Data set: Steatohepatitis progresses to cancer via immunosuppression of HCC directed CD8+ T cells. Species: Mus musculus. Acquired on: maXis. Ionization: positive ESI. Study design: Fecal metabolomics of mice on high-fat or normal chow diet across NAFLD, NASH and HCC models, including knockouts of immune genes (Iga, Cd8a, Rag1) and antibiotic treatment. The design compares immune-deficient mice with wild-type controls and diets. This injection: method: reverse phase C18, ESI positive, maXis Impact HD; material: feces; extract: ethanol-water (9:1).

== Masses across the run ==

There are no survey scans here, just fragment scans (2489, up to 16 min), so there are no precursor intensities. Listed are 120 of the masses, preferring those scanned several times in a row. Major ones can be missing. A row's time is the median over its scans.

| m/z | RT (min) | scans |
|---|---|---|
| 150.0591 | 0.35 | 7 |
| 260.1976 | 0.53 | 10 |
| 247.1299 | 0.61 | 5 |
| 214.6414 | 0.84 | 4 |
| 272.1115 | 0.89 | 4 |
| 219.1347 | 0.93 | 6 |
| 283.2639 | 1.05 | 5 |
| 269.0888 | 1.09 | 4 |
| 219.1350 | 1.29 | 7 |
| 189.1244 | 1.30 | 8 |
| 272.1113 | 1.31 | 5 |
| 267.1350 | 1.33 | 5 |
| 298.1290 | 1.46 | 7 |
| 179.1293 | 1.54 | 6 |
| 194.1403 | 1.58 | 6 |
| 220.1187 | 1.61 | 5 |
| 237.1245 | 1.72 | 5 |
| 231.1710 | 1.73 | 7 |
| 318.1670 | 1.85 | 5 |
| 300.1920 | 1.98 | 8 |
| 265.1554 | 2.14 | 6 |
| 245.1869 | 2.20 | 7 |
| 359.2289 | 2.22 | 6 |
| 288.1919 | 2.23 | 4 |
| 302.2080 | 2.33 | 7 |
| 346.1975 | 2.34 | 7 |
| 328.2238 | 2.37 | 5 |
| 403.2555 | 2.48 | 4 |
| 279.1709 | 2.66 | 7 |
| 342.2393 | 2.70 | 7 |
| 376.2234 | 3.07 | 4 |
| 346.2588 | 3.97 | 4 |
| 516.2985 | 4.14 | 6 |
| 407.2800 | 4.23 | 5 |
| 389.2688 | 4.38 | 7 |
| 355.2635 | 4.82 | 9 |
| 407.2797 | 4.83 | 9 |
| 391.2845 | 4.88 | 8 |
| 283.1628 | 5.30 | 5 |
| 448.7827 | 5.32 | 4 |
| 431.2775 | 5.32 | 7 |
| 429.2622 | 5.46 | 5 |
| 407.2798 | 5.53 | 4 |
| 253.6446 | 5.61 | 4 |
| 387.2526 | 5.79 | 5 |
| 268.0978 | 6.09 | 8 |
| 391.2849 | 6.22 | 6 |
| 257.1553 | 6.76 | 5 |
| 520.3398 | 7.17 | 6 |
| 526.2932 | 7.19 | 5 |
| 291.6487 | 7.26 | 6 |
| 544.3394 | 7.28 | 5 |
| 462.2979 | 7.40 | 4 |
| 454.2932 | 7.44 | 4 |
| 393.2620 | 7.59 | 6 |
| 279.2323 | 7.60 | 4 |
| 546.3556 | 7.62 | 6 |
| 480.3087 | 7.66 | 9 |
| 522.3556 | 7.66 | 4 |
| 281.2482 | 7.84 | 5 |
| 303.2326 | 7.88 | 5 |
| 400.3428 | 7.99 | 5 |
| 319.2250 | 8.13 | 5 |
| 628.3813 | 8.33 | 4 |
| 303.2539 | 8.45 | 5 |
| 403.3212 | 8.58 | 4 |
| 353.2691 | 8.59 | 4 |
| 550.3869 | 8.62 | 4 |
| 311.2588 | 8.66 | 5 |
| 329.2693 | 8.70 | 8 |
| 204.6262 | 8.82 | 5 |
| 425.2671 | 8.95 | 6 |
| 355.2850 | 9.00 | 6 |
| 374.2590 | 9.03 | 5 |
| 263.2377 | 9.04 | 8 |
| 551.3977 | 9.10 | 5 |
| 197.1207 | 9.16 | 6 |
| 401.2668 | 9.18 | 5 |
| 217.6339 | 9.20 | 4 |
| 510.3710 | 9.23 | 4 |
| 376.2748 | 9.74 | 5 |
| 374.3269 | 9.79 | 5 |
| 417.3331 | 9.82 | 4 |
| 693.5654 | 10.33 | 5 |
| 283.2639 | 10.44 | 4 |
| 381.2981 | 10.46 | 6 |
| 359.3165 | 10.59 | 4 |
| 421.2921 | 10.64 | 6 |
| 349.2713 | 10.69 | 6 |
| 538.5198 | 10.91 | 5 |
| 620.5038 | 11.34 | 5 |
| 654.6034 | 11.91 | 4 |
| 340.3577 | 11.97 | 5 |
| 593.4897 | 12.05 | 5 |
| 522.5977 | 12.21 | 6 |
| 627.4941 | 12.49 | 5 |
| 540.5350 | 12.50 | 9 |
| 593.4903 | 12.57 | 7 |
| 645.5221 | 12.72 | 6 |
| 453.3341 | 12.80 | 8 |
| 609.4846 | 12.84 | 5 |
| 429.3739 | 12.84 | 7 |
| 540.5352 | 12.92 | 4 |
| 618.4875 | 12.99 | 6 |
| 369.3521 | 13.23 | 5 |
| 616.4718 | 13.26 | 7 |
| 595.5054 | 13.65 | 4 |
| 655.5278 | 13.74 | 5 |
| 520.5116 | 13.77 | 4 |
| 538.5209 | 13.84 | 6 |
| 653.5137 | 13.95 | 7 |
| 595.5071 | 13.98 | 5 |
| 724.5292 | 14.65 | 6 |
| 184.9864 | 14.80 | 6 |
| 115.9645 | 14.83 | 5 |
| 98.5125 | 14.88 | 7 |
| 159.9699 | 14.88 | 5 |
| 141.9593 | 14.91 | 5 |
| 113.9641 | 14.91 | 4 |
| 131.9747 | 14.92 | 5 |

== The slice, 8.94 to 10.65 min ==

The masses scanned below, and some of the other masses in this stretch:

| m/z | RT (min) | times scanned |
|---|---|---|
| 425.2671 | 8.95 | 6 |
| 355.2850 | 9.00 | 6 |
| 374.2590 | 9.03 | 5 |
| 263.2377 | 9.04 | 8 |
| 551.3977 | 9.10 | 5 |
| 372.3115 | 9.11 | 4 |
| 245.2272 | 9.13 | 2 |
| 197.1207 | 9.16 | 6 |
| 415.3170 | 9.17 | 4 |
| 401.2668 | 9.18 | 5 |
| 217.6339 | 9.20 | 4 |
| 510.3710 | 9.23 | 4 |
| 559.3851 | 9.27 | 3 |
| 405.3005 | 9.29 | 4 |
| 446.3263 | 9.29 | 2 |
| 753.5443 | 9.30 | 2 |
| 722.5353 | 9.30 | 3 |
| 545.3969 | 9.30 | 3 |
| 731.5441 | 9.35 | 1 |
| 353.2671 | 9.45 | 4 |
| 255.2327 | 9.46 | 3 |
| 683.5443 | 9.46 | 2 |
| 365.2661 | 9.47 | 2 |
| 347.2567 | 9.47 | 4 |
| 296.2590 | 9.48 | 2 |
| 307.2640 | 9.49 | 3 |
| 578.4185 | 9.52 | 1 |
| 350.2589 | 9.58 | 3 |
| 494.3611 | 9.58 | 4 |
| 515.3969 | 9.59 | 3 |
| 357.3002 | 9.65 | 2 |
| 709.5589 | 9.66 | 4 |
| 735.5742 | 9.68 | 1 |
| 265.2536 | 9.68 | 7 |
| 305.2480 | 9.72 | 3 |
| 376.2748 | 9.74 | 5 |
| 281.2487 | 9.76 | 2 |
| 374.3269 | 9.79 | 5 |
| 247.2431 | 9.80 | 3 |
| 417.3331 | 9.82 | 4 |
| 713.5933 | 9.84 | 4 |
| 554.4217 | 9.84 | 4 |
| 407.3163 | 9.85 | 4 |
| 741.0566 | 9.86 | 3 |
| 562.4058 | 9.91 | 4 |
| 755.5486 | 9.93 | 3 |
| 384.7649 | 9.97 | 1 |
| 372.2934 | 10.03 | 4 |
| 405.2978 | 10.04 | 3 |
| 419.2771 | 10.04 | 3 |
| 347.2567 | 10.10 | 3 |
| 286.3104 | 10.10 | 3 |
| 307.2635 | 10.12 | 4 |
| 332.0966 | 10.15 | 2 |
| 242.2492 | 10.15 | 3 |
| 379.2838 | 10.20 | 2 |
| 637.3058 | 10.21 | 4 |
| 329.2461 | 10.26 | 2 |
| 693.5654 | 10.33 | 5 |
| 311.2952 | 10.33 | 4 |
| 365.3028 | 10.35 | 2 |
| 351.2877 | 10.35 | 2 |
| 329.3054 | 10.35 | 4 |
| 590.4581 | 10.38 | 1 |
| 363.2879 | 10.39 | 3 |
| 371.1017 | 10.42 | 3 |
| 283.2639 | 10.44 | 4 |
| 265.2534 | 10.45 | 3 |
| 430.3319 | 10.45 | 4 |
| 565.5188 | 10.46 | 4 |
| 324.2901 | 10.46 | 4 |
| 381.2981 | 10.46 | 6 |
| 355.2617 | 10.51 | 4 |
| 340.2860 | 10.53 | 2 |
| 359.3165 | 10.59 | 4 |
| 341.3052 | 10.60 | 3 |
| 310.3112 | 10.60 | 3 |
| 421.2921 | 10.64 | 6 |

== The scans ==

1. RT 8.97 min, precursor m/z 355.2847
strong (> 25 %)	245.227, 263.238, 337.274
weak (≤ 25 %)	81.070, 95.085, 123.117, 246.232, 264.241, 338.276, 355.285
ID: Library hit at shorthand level: MG 18:2 | C21H38O4 | [M+H]+. The chain is known only by its carbons and double bonds. (monoacylglycerol).
Assigned peaks: 355.285: C21H39O4+ precursor; 337.274: C21H37O3+ (H2O lost); 263.238: C18H31O+ (C3H8O3 lost); 245.227: C18H29+; 123.117: C9H15+; 95.085: C7H11+; 81.070: C6H9+

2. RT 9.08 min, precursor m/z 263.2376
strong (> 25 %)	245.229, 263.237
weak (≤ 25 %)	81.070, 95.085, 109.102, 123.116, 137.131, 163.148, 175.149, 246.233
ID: Composition C18H31O+; not identified further. Confidence 1.00. Class: Fatty Acyls. Possibly formed in the source.
Assigned peaks: 263.237: C18H31O+ precursor; 245.229: C18H29+ (H2O lost); 175.149: C13H19+ (C5H12O lost); 163.148: C12H19+; 123.116: C9H15+; 109.102: C8H13+; 95.085: C7H11+; 81.070: C6H9+

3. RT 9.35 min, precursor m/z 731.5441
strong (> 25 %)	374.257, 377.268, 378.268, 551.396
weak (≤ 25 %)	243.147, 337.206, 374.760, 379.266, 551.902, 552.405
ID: Composition C42H76NaO8+; not identified further. Confidence 0.99.
Assigned peaks: 379.266: C26H35O2+

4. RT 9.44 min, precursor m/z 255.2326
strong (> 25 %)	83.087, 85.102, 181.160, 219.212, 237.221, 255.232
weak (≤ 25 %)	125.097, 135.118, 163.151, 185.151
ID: Composition C16H31O2+; not identified further. Confidence 1.00.
Assigned peaks: 255.232: C16H31O2+ precursor; 237.221: C16H29O+ (H2O lost); 219.212: C16H27+ (2 H2O lost); 181.160: C12H21O+ (C4H10O lost); 135.118: C10H15+; 125.097: C8H13O+; 85.102: C6H13+; 83.087: C6H11+

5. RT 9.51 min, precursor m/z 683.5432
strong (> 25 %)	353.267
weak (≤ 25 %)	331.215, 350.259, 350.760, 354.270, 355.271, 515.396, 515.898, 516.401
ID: Composition C38H76NaO8+; not identified further. Confidence 0.99.

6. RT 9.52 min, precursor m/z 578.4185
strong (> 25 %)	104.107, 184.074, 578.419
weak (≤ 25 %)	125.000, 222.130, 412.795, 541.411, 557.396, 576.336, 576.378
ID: [M+H]+ of LPC 22:1, C30H60NO7P (rule-based lipid annotation).
Assigned peaks: 578.419: C30H61NO7P+ precursor; 222.130: C16H16N+; 184.074: C5H15NO4P+; 125.000: C2H6O4P+; 104.107: C5H14NO+

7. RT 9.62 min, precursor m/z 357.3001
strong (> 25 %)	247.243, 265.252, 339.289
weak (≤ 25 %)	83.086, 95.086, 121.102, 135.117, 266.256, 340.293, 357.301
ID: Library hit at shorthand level: MG 18:1 | C21H40O4 | [M+H]+. (monoacylglycerol).
Assigned peaks: 357.301: C21H41O4+ precursor; 339.289: C21H39O3+ (H2O lost); 265.252: C18H33O+ (C3H8O3 lost); 247.243: C18H31+; 135.117: C10H15+; 121.102: C9H13+; 95.086: C7H11+; 83.086: C6H11+

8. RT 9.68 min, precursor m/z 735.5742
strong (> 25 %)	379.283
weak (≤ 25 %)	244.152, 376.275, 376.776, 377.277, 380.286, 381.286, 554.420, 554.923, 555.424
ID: Appears at about the same time as scan 7, and the two masses fit one molecule, C21H40O4, as [M+H]+ there and [2M+Na]+ here. That would make the ion C42H80NaO8+.

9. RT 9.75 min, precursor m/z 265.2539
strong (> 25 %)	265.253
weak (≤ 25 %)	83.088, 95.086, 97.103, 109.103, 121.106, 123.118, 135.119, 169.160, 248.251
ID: Composition C18H33O+; not identified further. This scan alone may not settle the call.

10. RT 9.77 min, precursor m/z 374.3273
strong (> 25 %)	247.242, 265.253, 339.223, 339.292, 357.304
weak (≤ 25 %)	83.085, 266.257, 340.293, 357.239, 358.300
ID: C21H44NO4+; most likely C21H40O4 as [M+NH4]+. No structure assigned. Confidence 0.92. Class: Glycerolipids. This scan alone may not settle the call.
Assigned peaks: 357.304: C21H41O4+ (NH3 lost); 339.292: C21H39O3+ (H2O + NH3 lost); 265.253: C18H33O+; 247.242: C18H31+; 83.085: C6H11+

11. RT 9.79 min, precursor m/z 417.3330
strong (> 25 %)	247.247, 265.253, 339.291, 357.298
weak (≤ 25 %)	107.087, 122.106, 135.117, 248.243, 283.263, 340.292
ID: Low-mass fragments fit 107.087 C8H11+. Formula candidates: C22H45N2O5+, score 0.22. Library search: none.

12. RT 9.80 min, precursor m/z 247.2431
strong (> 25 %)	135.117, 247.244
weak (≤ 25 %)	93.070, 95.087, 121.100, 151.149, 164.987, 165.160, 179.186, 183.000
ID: Composition C18H31+; not identified further. Possibly formed in the source.

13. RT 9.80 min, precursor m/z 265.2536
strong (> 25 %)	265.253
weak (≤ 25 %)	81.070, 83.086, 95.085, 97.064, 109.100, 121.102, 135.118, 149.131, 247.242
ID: Composition C18H33O+; not identified further. Confidence 1.00. Class: Fatty Acyls. Possibly formed in the source.
Assigned peaks: 265.253: C18H33O+ precursor; 247.242: C18H31+ (H2O lost); 135.118: C10H15+; 121.102: C9H13+; 97.064: C6H9O+; 95.085: C7H11+; 83.086: C6H11+; 81.070: C6H9+

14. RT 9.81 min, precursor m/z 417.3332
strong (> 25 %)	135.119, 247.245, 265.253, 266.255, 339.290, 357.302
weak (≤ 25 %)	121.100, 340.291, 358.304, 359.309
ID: Low-mass fragments fit 135.119 C10H15+. No confident formula. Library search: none.

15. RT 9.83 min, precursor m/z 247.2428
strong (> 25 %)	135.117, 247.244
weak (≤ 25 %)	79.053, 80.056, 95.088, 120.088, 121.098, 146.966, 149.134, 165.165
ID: Composition C18H31+; not identified further. Possibly formed in the source.

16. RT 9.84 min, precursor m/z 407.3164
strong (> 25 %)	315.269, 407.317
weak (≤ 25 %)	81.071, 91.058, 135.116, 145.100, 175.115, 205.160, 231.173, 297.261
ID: Tentative composition C25H43O4+. Confidence 0.84.
Assigned peaks: 407.317: C25H43O4+ precursor; 315.269: C22H35O+ (C3H8O3 lost); 231.173: C16H23O+; 205.160: C14H21O+; 135.116: C10H15+; 81.071: C6H9+

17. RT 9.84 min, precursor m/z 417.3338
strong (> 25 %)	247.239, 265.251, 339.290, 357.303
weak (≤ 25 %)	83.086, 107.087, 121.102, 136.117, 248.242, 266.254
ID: Mass differences fit C6H6 to 339.290. Low-mass fragments fit 121.102 C9H13+, 107.087 C8H11+, 83.086 C6H11+. No confident formula. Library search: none.

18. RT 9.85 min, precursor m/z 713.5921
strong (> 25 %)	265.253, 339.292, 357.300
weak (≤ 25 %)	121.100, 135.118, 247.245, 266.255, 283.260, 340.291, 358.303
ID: Appears at about the same time as scan 10, and the two masses fit one molecule, C21H40O4, as [M+NH4]+ there and [2M+H]+ here. The ion is then C42H81O8+.
Assigned peaks: 357.300: C21H41O4+; 339.292: C21H39O3+; 265.253: C18H33O+; 247.245: C18H31+; 135.118: C10H15+

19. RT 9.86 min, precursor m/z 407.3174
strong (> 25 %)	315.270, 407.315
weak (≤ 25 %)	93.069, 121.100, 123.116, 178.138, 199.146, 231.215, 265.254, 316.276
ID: Tentative composition C25H43O4+. Confidence 0.84.
Assigned peaks: 407.315: C25H43O4+ precursor; 315.270: C22H35O+ (C3H8O3 lost); 265.254: C18H33O+; 123.116: C9H15+; 93.069: C7H9+

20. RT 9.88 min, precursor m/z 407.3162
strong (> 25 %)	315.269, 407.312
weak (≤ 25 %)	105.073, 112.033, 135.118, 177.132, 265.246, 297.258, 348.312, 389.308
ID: Mass differences fit H2O to 389.308. Low-mass fragments fit 135.118 C10H15+. No confident formula. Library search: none.

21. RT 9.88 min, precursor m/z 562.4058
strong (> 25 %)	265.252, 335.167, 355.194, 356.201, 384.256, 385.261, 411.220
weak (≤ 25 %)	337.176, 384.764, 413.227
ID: No confident formula. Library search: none.

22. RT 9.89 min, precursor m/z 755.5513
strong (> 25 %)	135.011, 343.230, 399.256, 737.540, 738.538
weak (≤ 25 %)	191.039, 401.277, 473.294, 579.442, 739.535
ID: Mass differences fit H2O to 737.540. No confident formula. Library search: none.

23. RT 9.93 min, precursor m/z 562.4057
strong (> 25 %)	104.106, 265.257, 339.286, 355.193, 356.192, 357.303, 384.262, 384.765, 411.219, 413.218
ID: Low-mass fragments fit 104.106 C5H14NO+. Possible markers: 104.106 (choline). No confident formula. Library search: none.

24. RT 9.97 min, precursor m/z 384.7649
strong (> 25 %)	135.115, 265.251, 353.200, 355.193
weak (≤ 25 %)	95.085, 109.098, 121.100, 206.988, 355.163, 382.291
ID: No confident formula. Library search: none.

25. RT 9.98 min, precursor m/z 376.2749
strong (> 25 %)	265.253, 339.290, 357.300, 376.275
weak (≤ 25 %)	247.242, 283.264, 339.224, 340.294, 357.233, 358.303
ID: No confident formula. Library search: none.

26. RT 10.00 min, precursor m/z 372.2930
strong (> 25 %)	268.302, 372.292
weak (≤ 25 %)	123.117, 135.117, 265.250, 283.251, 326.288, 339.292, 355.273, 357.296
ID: Composition C21H42NO2S+; not identified further. This scan alone may not settle the call.

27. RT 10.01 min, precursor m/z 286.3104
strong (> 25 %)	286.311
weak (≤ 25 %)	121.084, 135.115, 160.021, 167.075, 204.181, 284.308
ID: Tentative composition C18H40NO+. This scan alone may not settle the call.

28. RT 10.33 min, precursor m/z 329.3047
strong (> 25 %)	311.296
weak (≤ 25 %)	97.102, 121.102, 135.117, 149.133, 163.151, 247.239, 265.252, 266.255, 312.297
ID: C20H41O3+; most likely C20H40O3 as [M+H]+. No structure assigned. Confidence 0.98. Class: Fatty Acyls.
Possible structures for C20H40O3 [M+H]+ (probability): ethyl 12-hydroxyoctadecanoate, CCCCCCC(O)CCCCCCCCCCC(=O)OCC: 9%; ethyl 10-hydroxyoctadecanoate, CCCCCCCCC(O)CCCCCCCCC(=O)OCC: 7%; ethyl 9-hydroxyoctadecanoate, CCCCCCCCCC(O)CCCCCCCC(=O)OCC: 6%; other: 78%
Assigned peaks: 311.296: C20H39O2+ (H2O lost); 265.252: C18H33O+; 149.133: C11H17+; 135.117: C10H15+; 121.102: C9H13+; 97.102: C7H13+

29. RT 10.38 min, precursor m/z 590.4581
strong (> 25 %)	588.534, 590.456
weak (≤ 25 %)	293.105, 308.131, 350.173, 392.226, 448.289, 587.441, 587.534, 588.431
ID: No confident formula. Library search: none.

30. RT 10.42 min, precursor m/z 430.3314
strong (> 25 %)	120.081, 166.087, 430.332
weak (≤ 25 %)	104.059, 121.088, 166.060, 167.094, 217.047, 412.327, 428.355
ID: C27H44NO3+; most likely C27H43NO3 as [M+H]+. No structure assigned. Confidence 0.94. Class: Carboxylic acids and derivatives.
Assigned peaks: 430.332: C27H44NO3+ precursor; 166.087: C9H12NO2+; 120.081: C8H10N+

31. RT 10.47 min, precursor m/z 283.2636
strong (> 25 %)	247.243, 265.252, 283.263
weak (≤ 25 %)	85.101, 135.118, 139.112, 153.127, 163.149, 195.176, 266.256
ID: Composition C18H35O2+; not identified further. Confidence 1.00.
Assigned peaks: 283.263: C18H35O2+ precursor; 265.252: C18H33O+ (H2O lost); 247.243: C18H31+ (2 H2O lost); 195.176: C13H23O+ (C5H12O lost); 153.127: C10H17O+; 139.112: C9H15O+; 135.118: C10H15+; 85.101: C6H13+

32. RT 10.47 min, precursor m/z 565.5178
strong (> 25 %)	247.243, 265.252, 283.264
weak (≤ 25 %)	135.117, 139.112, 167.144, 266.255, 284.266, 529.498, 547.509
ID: Composition C36H69O4+; not identified further. Confidence 1.00. Class: Fatty Acyls.
Assigned peaks: 547.509: C36H67O3+ (H2O lost); 529.498: C36H65O2+ (2 H2O lost); 283.264: C18H35O2+; 265.252: C18H33O+; 247.243: C18H31+; 167.144: C11H19O+; 139.112: C9H15O+; 135.117: C10H15+

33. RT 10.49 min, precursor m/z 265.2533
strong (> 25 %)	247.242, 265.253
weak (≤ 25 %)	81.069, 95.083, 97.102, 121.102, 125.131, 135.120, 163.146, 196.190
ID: Composition C18H33O+; not identified further. Confidence 1.00.
Assigned peaks: 265.253: C18H33O+ precursor; 247.242: C18H31+ (H2O lost); 121.102: C9H13+; 97.102: C7H13+; 81.069: C6H9+

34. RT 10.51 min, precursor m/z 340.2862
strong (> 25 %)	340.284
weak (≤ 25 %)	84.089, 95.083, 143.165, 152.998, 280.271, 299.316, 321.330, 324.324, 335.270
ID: Tentative composition C20H38NO3+.

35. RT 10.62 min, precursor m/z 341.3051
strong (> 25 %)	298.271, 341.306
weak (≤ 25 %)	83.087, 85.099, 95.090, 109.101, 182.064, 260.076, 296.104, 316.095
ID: Tentative composition C21H41O3+.

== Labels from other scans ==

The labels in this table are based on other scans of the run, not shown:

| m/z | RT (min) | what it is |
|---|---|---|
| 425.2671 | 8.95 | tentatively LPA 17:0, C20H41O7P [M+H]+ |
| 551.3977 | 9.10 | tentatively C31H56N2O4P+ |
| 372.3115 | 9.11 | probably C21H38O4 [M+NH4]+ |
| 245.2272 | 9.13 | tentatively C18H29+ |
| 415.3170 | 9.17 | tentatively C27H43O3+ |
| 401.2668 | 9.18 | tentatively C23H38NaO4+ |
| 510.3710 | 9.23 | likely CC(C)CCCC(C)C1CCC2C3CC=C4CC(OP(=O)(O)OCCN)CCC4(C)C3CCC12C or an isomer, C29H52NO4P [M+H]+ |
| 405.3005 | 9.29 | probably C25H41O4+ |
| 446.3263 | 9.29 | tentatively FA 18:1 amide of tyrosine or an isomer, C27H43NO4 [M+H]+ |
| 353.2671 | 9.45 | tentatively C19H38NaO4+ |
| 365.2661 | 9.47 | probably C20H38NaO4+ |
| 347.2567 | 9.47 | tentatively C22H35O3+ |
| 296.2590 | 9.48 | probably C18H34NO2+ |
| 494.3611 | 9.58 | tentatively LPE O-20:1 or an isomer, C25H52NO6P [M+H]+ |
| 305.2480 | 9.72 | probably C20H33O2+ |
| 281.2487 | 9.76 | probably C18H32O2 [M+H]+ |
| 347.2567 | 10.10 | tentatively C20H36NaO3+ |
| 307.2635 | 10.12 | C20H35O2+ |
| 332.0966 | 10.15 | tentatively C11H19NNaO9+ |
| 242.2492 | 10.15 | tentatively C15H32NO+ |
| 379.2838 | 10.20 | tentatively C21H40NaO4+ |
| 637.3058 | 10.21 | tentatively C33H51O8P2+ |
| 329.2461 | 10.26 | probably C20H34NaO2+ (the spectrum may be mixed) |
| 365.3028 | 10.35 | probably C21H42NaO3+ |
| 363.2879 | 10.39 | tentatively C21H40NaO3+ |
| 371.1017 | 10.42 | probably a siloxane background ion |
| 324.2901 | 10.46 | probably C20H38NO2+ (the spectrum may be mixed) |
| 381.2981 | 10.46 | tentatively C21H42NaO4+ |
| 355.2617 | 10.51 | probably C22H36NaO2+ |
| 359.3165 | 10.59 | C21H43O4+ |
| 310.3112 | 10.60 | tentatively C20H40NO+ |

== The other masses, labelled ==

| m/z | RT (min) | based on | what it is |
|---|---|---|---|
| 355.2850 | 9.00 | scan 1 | putatively MG 18:2, C21H38O4 [M+H]+ |
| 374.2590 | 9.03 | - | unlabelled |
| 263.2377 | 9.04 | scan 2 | C18H31O+ |
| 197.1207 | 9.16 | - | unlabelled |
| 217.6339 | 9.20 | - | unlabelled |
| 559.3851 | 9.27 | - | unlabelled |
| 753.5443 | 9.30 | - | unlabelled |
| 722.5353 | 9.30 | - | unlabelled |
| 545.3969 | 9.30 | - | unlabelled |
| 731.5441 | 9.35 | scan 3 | C42H76NaO8+ |
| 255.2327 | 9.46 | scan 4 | C16H31O2+ |
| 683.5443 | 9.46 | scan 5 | C38H76NaO8+ |
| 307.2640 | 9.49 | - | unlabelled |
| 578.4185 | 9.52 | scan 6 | LPC 22:1, C30H60NO7P [M+H]+ |
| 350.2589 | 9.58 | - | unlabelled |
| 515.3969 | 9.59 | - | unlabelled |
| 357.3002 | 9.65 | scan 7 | putatively MG 18:1, C21H40O4 [M+H]+ |
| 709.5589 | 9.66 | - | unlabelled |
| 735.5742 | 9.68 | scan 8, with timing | probably [2M+Na]+ of the molecule that gives 357.3002 (putatively MG 18:1) |
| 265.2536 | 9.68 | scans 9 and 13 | probably C18H33O+ |
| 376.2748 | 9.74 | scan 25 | unlabelled |
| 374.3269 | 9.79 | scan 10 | probably C21H40O4 [M+NH4]+ |
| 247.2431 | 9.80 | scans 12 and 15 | probably C18H31+ |
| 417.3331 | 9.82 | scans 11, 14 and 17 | unlabelled |
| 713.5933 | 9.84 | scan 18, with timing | probably [2M+H]+ of the molecule that gives 374.3269 (C21H40O4) |
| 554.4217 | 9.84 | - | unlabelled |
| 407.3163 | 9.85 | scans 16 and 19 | tentatively C25H43O4+ |
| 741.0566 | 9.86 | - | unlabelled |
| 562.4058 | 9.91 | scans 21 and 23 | unlabelled |
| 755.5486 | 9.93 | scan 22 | unlabelled |
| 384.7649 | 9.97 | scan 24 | unlabelled |
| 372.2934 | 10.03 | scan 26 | probably C21H42NO2S+ |
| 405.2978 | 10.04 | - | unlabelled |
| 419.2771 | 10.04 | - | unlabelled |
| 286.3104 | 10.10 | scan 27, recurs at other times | tentatively C18H40NO+ (perhaps background, or a peak's tail) |
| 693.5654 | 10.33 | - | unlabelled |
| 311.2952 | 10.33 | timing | probably [M+H-H2O]+ of the molecule that gives 329.3054 (C20H40O3) |
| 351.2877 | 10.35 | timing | probably [M+Na]+ of the molecule that gives 329.3054 (C20H40O3) |
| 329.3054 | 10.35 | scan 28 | probably C20H40O3 [M+H]+ |
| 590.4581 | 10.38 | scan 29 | unlabelled |
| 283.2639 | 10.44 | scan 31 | C18H35O2+ |
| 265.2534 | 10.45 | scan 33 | C18H33O+ |
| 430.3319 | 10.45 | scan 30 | probably C27H43NO3 [M+H]+ |
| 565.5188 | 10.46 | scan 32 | C36H69O4+ |
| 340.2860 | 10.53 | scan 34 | tentatively C20H38NO3+ |
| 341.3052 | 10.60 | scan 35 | tentatively C21H41O3+ |
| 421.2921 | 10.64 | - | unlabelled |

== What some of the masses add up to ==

- At 9.65 min, 2 masses probably come from one molecule, putatively MG 18:1 (C21H40O4): 357.3002 [M+H]+ and 735.5742 [2M+Na]+.
- At 9.79 min, 2 masses probably come from one molecule, C21H40O4: 374.3269 [M+NH4]+ and 713.5933 [2M+H]+.
- At 10.35 min, 3 masses probably come from one molecule, C20H40O3: 329.3054 [M+H]+, 351.2877 [M+Na]+ and 311.2952 [M+H-H2O]+.